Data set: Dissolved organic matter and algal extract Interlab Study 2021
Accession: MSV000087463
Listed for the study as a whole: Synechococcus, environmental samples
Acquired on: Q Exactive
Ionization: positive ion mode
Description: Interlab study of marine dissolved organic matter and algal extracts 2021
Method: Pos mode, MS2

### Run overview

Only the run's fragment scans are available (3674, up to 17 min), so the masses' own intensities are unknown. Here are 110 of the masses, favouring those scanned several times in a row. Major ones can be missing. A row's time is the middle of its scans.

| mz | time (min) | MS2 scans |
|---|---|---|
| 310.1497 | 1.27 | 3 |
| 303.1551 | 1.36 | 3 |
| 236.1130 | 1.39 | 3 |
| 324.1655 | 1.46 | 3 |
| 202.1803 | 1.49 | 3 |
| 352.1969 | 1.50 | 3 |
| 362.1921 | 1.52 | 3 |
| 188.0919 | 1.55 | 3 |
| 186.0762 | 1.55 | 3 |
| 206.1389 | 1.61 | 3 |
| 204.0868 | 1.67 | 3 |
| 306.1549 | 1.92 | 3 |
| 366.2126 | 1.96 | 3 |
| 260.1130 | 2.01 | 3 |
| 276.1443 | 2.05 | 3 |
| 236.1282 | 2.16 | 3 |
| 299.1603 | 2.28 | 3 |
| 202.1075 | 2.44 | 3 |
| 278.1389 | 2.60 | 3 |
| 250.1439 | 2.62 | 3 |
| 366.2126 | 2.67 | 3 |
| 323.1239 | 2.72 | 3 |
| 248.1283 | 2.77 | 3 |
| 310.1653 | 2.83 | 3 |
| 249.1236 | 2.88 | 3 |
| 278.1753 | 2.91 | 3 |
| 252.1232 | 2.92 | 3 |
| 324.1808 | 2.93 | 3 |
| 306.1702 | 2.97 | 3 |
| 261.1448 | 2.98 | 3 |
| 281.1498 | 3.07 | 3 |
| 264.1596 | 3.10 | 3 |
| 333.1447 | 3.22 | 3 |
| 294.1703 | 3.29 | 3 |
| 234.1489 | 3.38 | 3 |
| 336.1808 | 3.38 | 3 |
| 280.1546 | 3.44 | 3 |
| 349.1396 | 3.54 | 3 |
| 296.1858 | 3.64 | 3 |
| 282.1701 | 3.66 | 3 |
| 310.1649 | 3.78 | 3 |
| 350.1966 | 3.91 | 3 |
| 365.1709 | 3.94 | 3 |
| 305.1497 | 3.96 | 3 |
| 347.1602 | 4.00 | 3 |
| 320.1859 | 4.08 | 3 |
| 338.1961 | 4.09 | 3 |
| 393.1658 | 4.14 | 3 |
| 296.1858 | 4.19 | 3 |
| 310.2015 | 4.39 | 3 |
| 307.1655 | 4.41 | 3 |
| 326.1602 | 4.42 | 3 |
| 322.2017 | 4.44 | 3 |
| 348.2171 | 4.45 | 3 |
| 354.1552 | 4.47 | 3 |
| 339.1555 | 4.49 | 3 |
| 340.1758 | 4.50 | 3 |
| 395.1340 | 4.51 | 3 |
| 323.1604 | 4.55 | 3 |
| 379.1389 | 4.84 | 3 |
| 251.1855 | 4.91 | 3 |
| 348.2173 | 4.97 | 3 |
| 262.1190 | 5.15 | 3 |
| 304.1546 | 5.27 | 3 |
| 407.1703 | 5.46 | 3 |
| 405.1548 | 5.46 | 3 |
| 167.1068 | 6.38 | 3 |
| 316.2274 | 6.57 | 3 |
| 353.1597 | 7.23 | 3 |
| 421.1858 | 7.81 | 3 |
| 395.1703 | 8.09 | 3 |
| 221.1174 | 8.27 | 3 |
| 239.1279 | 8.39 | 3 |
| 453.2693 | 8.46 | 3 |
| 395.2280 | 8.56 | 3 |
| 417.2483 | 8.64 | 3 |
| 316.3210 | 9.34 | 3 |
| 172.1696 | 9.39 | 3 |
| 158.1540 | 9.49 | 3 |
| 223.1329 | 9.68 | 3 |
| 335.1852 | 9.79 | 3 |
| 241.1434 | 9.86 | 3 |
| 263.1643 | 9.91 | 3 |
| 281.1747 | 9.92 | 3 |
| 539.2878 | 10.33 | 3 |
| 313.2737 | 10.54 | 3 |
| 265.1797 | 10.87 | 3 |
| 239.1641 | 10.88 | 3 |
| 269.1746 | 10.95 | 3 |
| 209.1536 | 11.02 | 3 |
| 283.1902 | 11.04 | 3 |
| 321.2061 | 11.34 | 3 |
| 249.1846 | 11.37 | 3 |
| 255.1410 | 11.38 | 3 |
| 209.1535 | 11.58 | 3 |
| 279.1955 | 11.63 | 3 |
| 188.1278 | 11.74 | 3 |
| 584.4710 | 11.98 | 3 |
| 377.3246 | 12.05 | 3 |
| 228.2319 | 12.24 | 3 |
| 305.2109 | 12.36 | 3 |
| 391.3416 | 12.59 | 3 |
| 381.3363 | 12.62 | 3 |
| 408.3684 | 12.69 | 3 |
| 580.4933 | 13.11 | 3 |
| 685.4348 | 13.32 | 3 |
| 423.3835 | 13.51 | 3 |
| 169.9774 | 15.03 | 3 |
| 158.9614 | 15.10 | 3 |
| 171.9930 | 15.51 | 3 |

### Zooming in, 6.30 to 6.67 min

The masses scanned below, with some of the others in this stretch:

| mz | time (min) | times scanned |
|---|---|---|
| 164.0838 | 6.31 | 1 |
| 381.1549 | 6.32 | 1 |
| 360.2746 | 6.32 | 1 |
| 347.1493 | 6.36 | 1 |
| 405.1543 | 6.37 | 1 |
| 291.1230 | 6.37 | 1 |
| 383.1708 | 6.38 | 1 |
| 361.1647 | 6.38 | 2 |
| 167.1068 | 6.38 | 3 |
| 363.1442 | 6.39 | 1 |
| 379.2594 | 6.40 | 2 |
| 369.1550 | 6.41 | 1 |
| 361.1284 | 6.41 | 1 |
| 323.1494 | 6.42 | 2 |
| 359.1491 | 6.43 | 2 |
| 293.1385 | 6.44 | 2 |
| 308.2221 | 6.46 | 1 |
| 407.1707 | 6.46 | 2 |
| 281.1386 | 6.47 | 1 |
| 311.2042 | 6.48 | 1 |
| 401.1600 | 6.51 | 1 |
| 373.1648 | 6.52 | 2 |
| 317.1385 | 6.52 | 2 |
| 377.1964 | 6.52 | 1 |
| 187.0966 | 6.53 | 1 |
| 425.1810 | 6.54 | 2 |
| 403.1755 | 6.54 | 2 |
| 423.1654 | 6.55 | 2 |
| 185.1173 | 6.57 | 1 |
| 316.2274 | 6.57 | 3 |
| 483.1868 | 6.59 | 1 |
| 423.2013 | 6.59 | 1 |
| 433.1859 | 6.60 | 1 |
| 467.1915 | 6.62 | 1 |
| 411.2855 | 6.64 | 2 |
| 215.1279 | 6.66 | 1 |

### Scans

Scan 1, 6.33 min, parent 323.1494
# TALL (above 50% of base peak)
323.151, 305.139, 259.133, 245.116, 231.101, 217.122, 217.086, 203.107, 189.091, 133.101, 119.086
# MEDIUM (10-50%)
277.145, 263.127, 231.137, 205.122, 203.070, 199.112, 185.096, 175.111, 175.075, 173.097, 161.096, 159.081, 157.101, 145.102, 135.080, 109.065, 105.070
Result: Ion C17H23O6+, likely [M+H]+ of C17H22O6; structure open. Estimated probability 0.84.
Assigned peaks:
- 323.151: C17H23O6+ precursor
- 305.139: C17H21O5+
- 277.145: C16H21O4+
- 217.086: C13H13O3+
- 203.107: C13H15O2+
- 203.070: C12H11O3+
- 199.112: C14H15O+
- 189.091: C12H13O2+
- 185.096: C13H13O+
- 175.075: C11H11O2+
- 173.097: C12H13O+
- 161.096: C11H13O+
- 159.081: C11H11O+
- 157.101: C12H13+
- 145.102: C11H13+
- 135.080: C9H11O+
- 119.086: C9H11+
- 109.065: C7H9O+
- 105.070: C8H9+

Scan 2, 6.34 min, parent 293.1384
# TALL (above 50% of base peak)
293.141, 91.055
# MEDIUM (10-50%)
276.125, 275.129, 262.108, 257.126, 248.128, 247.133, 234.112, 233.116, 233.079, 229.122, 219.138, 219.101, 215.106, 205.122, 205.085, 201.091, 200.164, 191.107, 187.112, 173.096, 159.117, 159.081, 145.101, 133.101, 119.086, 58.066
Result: The ion is C16H21O5+. Estimated probability 1.00.
Assigned peaks:
- 293.141: C16H21O5+ precursor
- 275.129: C16H19O4+
- 219.138: C14H19O2+
- 205.122: C13H17O2+
- 201.091: C13H13O2+
- 191.107: C12H15O2+
- 187.112: C13H15O+
- 173.096: C12H13O+
- 159.117: C12H15+
- 159.081: C11H11O+
- 145.101: C11H13+
- 119.086: C9H11+
- 91.055: C7H7+

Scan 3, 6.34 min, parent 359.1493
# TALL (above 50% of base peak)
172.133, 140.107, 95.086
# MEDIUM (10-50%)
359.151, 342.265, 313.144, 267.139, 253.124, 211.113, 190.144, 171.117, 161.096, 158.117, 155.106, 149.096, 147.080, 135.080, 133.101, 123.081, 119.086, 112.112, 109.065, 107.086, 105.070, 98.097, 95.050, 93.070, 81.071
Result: Ion C20H23O6+, likely [M+H]+ of C20H22O6; structure open. Estimated probability 0.77.
Assigned peaks:
- 359.151: C20H23O6+ precursor
- 313.144: C19H21O4+
- 267.139: C18H19O2+
- 211.113: C15H15O+
- 171.117: C13H15+
- 161.096: C11H13O+
- 155.106: C9H15O2+
- 149.096: C10H13O+
- 147.080: C10H11O+
- 135.080: C9H11O+
- 119.086: C9H11+
- 109.065: C7H9O+
- 107.086: C8H11+
- 105.070: C8H9+
- 95.086: C7H11+
- 95.050: C6H7O+
- 93.070: C7H9+
- 81.071: C6H9+

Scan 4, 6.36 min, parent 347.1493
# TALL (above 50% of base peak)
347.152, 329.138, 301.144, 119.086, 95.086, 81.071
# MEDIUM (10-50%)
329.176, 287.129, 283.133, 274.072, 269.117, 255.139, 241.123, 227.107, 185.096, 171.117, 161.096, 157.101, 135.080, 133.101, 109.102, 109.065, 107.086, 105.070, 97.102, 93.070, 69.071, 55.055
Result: The ion is C19H23O6+. Estimated probability 1.00.
Assigned peaks:
- 347.152: C19H23O6+ precursor
- 329.138: C19H21O5+
- 301.144: C18H21O4+
- 287.129: C17H19O4+
- 283.133: C18H19O3+
- 269.117: C17H17O3+
- 255.139: C17H19O2+
- 241.123: C16H17O2+
- 227.107: C15H15O2+
- 185.096: C13H13O+
- 171.117: C13H15+
- 161.096: C11H13O+
- 157.101: C12H13+
- 135.080: C9H11O+
- 119.086: C9H11+
- 109.102: C8H13+
- 109.065: C7H9O+
- 107.086: C8H11+
- 105.070: C8H9+
- 97.102: C7H13+
- 95.086: C7H11+
- 93.070: C7H9+
- 81.071: C6H9+
- 69.071: C5H9+
- 55.055: C4H7+

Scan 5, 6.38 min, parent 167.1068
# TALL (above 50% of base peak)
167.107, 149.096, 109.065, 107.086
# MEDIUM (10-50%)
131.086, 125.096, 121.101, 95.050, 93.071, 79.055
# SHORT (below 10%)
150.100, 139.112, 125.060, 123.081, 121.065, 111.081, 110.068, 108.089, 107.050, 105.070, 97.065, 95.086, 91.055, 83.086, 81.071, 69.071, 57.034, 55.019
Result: The ion is C10H15O2+. Estimated probability 1.00.
Assigned peaks:
- 167.107: C10H15O2+ precursor
- 149.096: C10H13O+
- 139.112: C9H15O+
- 131.086: C10H11+
- 125.096: C8H13O+
- 125.060: C7H9O2+
- 121.065: C8H9O+
- 111.081: C7H11O+
- 109.065: C7H9O+
- 107.086: C8H11+
- 107.050: C7H7O+
- 105.070: C8H9+
- 97.065: C6H9O+
- 95.086: C7H11+
- 95.050: C6H7O+
- 93.071: C7H9+
- 91.055: C7H7+
- 83.086: C6H11+
- 81.071: C6H9+
- 79.055: C6H7+
- 69.071: C5H9+
- 57.034: C3H5O+
- 55.019: C3H3O+

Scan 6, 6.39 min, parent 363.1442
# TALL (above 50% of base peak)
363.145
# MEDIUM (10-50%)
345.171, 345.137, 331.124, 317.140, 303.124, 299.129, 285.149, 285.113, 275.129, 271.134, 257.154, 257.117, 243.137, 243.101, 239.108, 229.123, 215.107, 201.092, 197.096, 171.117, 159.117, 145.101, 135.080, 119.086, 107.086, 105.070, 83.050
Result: Ion C19H23O7+, likely [M+H]+ of C19H22O7; structure open. Estimated probability 0.84.
Assigned peaks:
- 363.145: C19H23O7+ precursor
- 317.140: C18H21O5+
- 303.124: C17H19O5+
- 299.129: C18H19O4+
- 285.149: C18H21O3+
- 285.113: C17H17O4+
- 275.129: C16H19O4+
- 271.134: C17H19O3+
- 257.154: C17H21O2+
- 243.101: C15H15O3+
- 239.108: C16H15O2+
- 229.123: C15H17O2+
- 215.107: C14H15O2+
- 201.092: C13H13O2+
- 197.096: C14H13O+
- 171.117: C13H15+
- 159.117: C12H15+
- 145.101: C11H13+
- 135.080: C9H11O+
- 119.086: C9H11+
- 107.086: C8H11+
- 105.070: C8H9+
- 83.050: C5H7O+
Candidates for C19H22O7 [M+H]+, with the chance of each:
- Nagilactone C, CC(C)c1oc(=O)cc2c1C(O)C1OC(=O)C3(C)C(O)C4OC4C2(C)C13, p=0.13
- CC1C(=O)OC2CC34C5OC(=O)C3(OC3OC(=O)C(C)C34C(C)C5C)C21, p=0.04
- other, p=0.83

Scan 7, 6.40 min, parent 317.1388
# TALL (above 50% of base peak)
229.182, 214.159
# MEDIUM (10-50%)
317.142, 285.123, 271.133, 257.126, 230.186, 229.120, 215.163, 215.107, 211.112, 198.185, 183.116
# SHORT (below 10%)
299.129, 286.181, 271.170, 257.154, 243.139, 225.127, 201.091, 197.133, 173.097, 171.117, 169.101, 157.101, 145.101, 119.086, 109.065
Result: Tentative composition C18H21O5+. Possibly formed in the source.

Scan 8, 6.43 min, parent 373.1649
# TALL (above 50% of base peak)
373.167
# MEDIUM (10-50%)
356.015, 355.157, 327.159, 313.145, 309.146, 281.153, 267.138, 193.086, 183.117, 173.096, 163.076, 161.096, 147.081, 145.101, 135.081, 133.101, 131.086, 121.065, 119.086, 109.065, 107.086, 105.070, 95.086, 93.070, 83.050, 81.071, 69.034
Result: The ion is C21H25O6+. Estimated probability 1.00.
Assigned peaks:
- 373.167: C21H25O6+ precursor
- 327.159: C20H23O4+
- 313.145: C19H21O4+
- 281.153: C19H21O2+
- 267.138: C18H19O2+
- 193.086: C11H13O3+
- 183.117: C14H15+
- 173.096: C12H13O+
- 163.076: C10H11O2+
- 161.096: C11H13O+
- 147.081: C10H11O+
- 145.101: C11H13+
- 135.081: C9H11O+
- 131.086: C10H11+
- 121.065: C8H9O+
- 119.086: C9H11+
- 109.065: C7H9O+
- 107.086: C8H11+
- 105.070: C8H9+
- 95.086: C7H11+
- 93.070: C7H9+
- 83.050: C5H7O+
- 81.071: C6H9+
- 69.034: C4H5O+

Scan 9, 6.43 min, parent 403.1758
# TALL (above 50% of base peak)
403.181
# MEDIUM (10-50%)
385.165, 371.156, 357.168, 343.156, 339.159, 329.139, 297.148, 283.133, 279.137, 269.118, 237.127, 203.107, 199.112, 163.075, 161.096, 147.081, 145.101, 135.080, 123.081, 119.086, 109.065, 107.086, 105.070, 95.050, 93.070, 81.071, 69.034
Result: Ion C22H27O7+, likely [M+H]+ of C22H26O7; structure open. Estimated probability 0.86.
Assigned peaks:
- 403.181: C22H27O7+ precursor
- 385.165: C22H25O6+
- 343.156: C20H23O5+
- 329.139: C19H21O5+
- 297.148: C19H21O3+
- 283.133: C18H19O3+
- 269.118: C17H17O3+
- 203.107: C13H15O2+
- 199.112: C14H15O+
- 163.075: C10H11O2+
- 161.096: C11H13O+
- 147.081: C10H11O+
- 145.101: C11H13+
- 135.080: C9H11O+
- 119.086: C9H11+
- 109.065: C7H9O+
- 107.086: C8H11+
- 105.070: C8H9+
- 95.050: C6H7O+
- 93.070: C7H9+
- 81.071: C6H9+
- 69.034: C4H5O+

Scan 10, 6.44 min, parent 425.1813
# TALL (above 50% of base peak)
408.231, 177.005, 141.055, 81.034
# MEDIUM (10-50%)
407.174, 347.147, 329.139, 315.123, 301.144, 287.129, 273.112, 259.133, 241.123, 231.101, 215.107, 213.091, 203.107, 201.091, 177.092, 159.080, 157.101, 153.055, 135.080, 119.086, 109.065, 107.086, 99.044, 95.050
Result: Ion C21H29O9+, likely [M+H]+ of C21H28O9; structure open. Estimated probability 0.94.
Assigned peaks:
- 329.139: C19H21O5+
- 315.123: C18H19O5+
- 301.144: C18H21O4+
- 287.129: C17H19O4+
- 273.112: C16H17O4+
- 259.133: C16H19O3+
- 241.123: C16H17O2+
- 231.101: C14H15O3+
- 215.107: C14H15O2+
- 213.091: C14H13O2+
- 203.107: C13H15O2+
- 201.091: C13H13O2+
- 177.092: C11H13O2+
- 157.101: C12H13+
- 153.055: C8H9O3+
- 141.055: C7H9O3+
- 135.080: C9H11O+
- 119.086: C9H11+
- 109.065: C7H9O+
- 107.086: C8H11+
- 99.044: C5H7O2+
- 95.050: C6H7O+
- 81.034: C5H5O+

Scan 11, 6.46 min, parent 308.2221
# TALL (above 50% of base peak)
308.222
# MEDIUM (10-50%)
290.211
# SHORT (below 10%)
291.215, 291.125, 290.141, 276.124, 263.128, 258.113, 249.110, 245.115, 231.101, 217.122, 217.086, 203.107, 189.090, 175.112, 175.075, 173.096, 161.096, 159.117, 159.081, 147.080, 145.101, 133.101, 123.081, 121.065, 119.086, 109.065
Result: The ion is C18H30NO3+. Estimated probability 0.98.
Assigned peaks:
- 308.222: C18H30NO3+ precursor
- 290.211: C18H28NO2+
- 175.112: C12H15O+
- 161.096: C11H13O+
- 159.117: C12H15+
- 159.081: C11H11O+
- 147.080: C10H11O+
- 145.101: C11H13+
- 121.065: C8H9O+
- 119.086: C9H11+
- 109.065: C7H9O+
Candidates for C18H29NO3 [M+H]+, with the chance of each:
- CC12CCC(O)CC1=CC(O)C1C2NCC2(C)C(O)CCC12, p=0.06
- CC12CCC(O)C=C1CC(O)C1C2NCC2(C)C(O)CCC12, p=0.05
- other, p=0.89

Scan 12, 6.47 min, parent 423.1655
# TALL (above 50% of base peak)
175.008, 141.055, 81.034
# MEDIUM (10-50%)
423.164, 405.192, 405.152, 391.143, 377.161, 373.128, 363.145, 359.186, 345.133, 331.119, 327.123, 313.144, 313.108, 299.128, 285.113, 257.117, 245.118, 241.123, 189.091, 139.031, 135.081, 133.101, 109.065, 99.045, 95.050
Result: Ion C21H27O9+, likely [M+H]+ of C21H26O9; structure open. Estimated probability 0.88.
Assigned peaks:
- 423.164: C21H27O9+ precursor
- 377.161: C20H25O7+
- 373.128: C20H21O7+
- 363.145: C19H23O7+
- 331.119: C18H19O6+
- 327.123: C19H19O5+
- 313.144: C19H21O4+
- 313.108: C18H17O5+
- 299.128: C18H19O4+
- 285.113: C17H17O4+
- 257.117: C16H17O3+
- 245.118: C15H17O3+
- 241.123: C16H17O2+
- 189.091: C12H13O2+
- 141.055: C7H9O3+
- 135.081: C9H11O+
- 109.065: C7H9O+
- 99.045: C5H7O2+
- 95.050: C6H7O+
- 81.034: C5H5O+

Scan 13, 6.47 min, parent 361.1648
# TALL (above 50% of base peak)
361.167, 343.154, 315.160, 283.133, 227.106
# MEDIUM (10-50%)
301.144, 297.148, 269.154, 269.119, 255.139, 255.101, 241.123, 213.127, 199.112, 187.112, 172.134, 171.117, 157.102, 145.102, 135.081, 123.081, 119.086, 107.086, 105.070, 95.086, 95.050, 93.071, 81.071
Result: Ion C20H25O6+, likely [M+H]+ of C20H24O6; structure open. Estimated probability 0.86.
Assigned peaks:
- 361.167: C20H25O6+ precursor
- 343.154: C20H23O5+
- 315.160: C19H23O4+
- 301.144: C18H21O4+
- 283.133: C18H19O3+
- 269.154: C18H21O2+
- 269.119: C17H17O3+
- 255.139: C17H19O2+
- 241.123: C16H17O2+
- 227.106: C15H15O2+
- 199.112: C14H15O+
- 187.112: C13H15O+
- 171.117: C13H15+
- 157.102: C12H13+
- 145.102: C11H13+
- 135.081: C9H11O+
- 119.086: C9H11+
- 107.086: C8H11+
- 105.070: C8H9+
- 95.086: C7H11+
- 95.050: C6H7O+
- 93.071: C7H9+
- 81.071: C6H9+

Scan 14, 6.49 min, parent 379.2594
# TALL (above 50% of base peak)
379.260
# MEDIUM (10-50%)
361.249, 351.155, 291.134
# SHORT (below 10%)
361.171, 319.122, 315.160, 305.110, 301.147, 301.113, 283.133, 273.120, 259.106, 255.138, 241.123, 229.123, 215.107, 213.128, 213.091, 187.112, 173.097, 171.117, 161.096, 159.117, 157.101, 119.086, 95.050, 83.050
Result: Tentative composition C21H35N2O4+. A better scan would help confirm this.

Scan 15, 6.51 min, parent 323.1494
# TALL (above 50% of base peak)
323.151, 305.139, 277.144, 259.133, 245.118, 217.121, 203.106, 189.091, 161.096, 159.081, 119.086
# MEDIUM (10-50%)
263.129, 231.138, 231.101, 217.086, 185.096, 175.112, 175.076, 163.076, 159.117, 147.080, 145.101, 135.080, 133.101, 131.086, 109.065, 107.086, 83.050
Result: Ion C17H23O6+, likely [M+H]+ of C17H22O6; structure open. Estimated probability 0.88.
Assigned peaks:
- 323.151: C17H23O6+ precursor
- 305.139: C17H21O5+
- 277.144: C16H21O4+
- 263.129: C15H19O4+
- 259.133: C16H19O3+
- 245.118: C15H17O3+
- 231.138: C15H19O2+
- 203.106: C13H15O2+
- 189.091: C12H13O2+
- 185.096: C13H13O+
- 175.112: C12H15O+
- 175.076: C11H11O2+
- 163.076: C10H11O2+
- 161.096: C11H13O+
- 159.117: C12H15+
- 159.081: C11H11O+
- 147.080: C10H11O+
- 145.101: C11H13+
- 135.080: C9H11O+
- 131.086: C10H11+
- 119.086: C9H11+
- 109.065: C7H9O+
- 107.086: C8H11+
- 83.050: C5H7O+

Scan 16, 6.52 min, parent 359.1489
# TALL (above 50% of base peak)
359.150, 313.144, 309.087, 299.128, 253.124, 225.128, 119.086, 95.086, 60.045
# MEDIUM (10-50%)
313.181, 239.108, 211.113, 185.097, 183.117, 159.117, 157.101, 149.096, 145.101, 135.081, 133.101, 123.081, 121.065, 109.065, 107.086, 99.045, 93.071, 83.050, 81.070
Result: The ion is C20H23O6+. Estimated probability 1.00.
Assigned peaks:
- 359.150: C20H23O6+ precursor
- 313.144: C19H21O4+
- 299.128: C18H19O4+
- 253.124: C17H17O2+
- 239.108: C16H15O2+
- 225.128: C16H17O+
- 211.113: C15H15O+
- 185.097: C13H13O+
- 183.117: C14H15+
- 159.117: C12H15+
- 157.101: C12H13+
- 149.096: C10H13O+
- 145.101: C11H13+
- 135.081: C9H11O+
- 121.065: C8H9O+
- 119.086: C9H11+
- 109.065: C7H9O+
- 107.086: C8H11+
- 99.045: C5H7O2+
- 95.086: C7H11+
- 93.071: C7H9+
- 83.050: C5H7O+
- 81.070: C6H9+

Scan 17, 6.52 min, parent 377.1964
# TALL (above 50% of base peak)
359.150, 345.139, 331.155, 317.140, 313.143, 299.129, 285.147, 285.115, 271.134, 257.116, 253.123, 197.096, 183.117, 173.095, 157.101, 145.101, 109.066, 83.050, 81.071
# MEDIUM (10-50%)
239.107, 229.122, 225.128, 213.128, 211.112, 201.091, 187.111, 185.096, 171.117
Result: Ion C21H29O6+, likely [M+H]+ of C21H28O6; structure open. Estimated probability 0.81.
Assigned peaks:
- 331.155: C19H23O5+
- 317.140: C18H21O5+
- 313.143: C19H21O4+
- 299.129: C18H19O4+
- 271.134: C17H19O3+
- 225.128: C16H17O+
- 213.128: C15H17O+
- 211.112: C15H15O+
- 201.091: C13H13O2+
- 197.096: C14H13O+
- 185.096: C13H13O+
- 183.117: C14H15+
- 171.117: C13H15+
- 157.101: C12H13+
- 145.101: C11H13+
- 109.066: C7H9O+
- 83.050: C5H7O+
- 81.071: C6H9+

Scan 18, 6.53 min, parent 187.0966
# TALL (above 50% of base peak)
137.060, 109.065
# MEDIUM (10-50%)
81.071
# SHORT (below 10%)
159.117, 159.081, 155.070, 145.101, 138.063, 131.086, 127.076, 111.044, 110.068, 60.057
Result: Ion C9H15O4+, likely [M+H]+ of C9H14O4; structure open. Estimated probability 0.94.
Assigned peaks:
- 155.070: C8H11O3+
- 137.060: C8H9O2+
- 127.076: C7H11O2+
- 111.044: C6H7O2+
- 109.065: C7H9O+
- 81.071: C6H9+

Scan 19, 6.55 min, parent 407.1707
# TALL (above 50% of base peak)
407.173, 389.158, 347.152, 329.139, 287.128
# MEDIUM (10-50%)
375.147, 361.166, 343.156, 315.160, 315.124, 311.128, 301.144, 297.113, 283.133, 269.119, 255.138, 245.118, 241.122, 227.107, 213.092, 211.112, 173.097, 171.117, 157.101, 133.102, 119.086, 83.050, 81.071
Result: Appears at about the same time as scan 10, and together they fit one molecule, C21H28O9, as [M+H]+ there and [M+H-H2O]+ here. So this ion is probably C21H27O8+.
Assigned peaks:
- 407.173: C21H27O8+ precursor
- 361.166: C20H25O6+
- 343.156: C20H23O5+
- 329.139: C19H21O5+
- 315.160: C19H23O4+
- 315.124: C18H19O5+
- 311.128: C19H19O4+
- 301.144: C18H21O4+
- 297.113: C18H17O4+
- 287.128: C17H19O4+
- 283.133: C18H19O3+
- 255.138: C17H19O2+
- 245.118: C15H17O3+
- 241.122: C16H17O2+
- 227.107: C15H15O2+
- 213.092: C14H13O2+
- 211.112: C15H15O+
- 173.097: C12H13O+
- 171.117: C13H15+
- 157.101: C12H13+
- 119.086: C9H11+
- 83.050: C5H7O+
- 81.071: C6H9+
Candidates for C21H26O8 [M+H]+, with the chance of each:
- Ailantinol A, COC(=O)C(C)C1CC(=O)OC2CC3C(C)=CC(=O)C(O)C3(C)C3C(=O)OCC213, p=0.38
- COC(=O)CC1C(C)C(=O)OC2CC3C(C)=CC(=O)C(O)C3(C)C3C(=O)OCC213, p=0.03
- other, p=0.59

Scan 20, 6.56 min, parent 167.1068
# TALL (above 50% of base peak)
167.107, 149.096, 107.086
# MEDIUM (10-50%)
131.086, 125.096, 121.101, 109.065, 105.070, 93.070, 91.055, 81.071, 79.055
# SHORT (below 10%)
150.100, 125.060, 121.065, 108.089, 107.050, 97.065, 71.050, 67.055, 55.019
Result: The ion is C10H15O2+. Estimated probability 1.00.
Assigned peaks:
- 167.107: C10H15O2+ precursor
- 149.096: C10H13O+
- 131.086: C10H11+
- 125.096: C8H13O+
- 125.060: C7H9O2+
- 121.065: C8H9O+
- 109.065: C7H9O+
- 107.086: C8H11+
- 107.050: C7H7O+
- 105.070: C8H9+
- 97.065: C6H9O+
- 93.070: C7H9+
- 91.055: C7H7+
- 81.071: C6H9+
- 79.055: C6H7+
- 71.050: C4H7O+
- 67.055: C5H7+
- 55.019: C3H3O+

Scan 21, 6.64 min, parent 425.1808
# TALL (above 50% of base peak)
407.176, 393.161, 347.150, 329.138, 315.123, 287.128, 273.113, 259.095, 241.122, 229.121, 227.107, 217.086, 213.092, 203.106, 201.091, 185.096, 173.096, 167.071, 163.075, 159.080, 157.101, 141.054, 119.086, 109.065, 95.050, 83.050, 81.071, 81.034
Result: The ion is C21H29O9+. Estimated probability 0.99.
Assigned peaks:
- 347.150: C19H23O6+
- 315.123: C18H19O5+
- 287.128: C17H19O4+
- 273.113: C16H17O4+
- 227.107: C15H15O2+
- 213.092: C14H13O2+
- 201.091: C13H13O2+
- 185.096: C13H13O+
- 173.096: C12H13O+
- 167.071: C9H11O3+
- 159.080: C11H11O+
- 141.054: C7H9O3+
- 119.086: C9H11+
- 109.065: C7H9O+
- 95.050: C6H7O+
- 83.050: C5H7O+
- 81.071: C6H9+
- 81.034: C5H5O+

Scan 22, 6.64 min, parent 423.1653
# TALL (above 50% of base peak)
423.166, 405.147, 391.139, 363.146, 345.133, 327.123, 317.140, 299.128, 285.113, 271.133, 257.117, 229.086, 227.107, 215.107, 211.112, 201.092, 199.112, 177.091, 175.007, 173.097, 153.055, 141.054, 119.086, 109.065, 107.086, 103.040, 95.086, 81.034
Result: The ion is C21H27O9+. Estimated probability 0.99.
Assigned peaks:
- 423.166: C21H27O9+ precursor
- 391.139: C20H23O8+
- 363.146: C19H23O7+
- 327.123: C19H19O5+
- 317.140: C18H21O5+
- 299.128: C18H19O4+
- 285.113: C17H17O4+
- 271.133: C17H19O3+
- 229.086: C14H13O3+
- 227.107: C15H15O2+
- 215.107: C14H15O2+
- 211.112: C15H15O+
- 201.092: C13H13O2+
- 199.112: C14H15O+
- 177.091: C11H13O2+
- 173.097: C12H13O+
- 153.055: C8H9O3+
- 141.054: C7H9O3+
- 119.086: C9H11+
- 109.065: C7H9O+
- 107.086: C8H11+
- 103.040: C4H7O3+
- 95.086: C7H11+
- 81.034: C5H5O+

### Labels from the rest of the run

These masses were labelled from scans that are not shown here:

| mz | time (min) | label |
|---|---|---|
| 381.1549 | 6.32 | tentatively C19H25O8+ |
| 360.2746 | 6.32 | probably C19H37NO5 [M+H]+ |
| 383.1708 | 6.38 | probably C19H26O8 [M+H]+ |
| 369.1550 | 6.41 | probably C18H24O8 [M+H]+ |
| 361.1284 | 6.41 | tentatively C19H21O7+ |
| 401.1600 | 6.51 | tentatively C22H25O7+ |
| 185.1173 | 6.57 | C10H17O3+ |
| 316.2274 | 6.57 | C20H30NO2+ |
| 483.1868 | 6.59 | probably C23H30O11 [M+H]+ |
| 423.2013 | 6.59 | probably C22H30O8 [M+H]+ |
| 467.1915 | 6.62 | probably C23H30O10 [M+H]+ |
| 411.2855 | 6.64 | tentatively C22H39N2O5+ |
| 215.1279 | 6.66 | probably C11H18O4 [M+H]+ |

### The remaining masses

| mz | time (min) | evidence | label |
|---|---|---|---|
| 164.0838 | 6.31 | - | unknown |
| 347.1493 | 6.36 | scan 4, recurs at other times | C19H23O6+ (perhaps background, or a peak's tail) |
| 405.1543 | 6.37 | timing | probably [M+Na]+ of the molecule that gives 383.1708 (C19H26O8) |
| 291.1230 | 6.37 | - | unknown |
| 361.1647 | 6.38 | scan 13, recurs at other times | probably C20H24O6 [M+H]+ (perhaps background, or a peak's tail) |
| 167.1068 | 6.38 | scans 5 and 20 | C10H15O2+ |
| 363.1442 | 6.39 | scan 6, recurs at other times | probably C19H22O7 [M+H]+ (perhaps background, or a peak's tail) |
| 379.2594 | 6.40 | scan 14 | tentatively C21H35N2O4+ |
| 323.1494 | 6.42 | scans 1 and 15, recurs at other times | probably C17H22O6 [M+H]+ (perhaps background, or a peak's tail) |
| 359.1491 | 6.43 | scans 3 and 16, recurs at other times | probably C20H22O6 [M+H]+ (perhaps background, or a peak's tail) |
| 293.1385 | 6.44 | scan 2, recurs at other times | C16H21O5+ (perhaps background, or a peak's tail) |
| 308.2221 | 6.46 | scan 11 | C18H30NO3+ |
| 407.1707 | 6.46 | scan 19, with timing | probably [M+H-H2O]+ of the molecule that gives 425.1810 (C21H28O9) |
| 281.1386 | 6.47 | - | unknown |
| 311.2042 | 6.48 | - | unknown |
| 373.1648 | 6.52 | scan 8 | C21H25O6+ |
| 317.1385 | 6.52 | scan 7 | tentatively C18H21O5+ |
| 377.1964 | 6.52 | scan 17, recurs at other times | probably C21H28O6 [M+H]+ (perhaps background, or a peak's tail) |
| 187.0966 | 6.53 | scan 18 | probably C9H14O4 [M+H]+ |
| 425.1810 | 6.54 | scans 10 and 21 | probably C21H28O9 [M+H]+ |
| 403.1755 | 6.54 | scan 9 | probably C22H26O7 [M+H]+ |
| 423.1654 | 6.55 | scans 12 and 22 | probably C21H26O9 [M+H]+ |
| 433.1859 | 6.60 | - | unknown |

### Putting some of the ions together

- At 6.38 min, 2 masses probably come from one molecule, C19H26O8: 383.1708 [M+H]+ and 405.1543 [M+Na]+.
- At 6.54 min, 2 masses probably come from one molecule, C21H28O9: 425.1810 [M+H]+ and 407.1707 [M+H-H2O]+.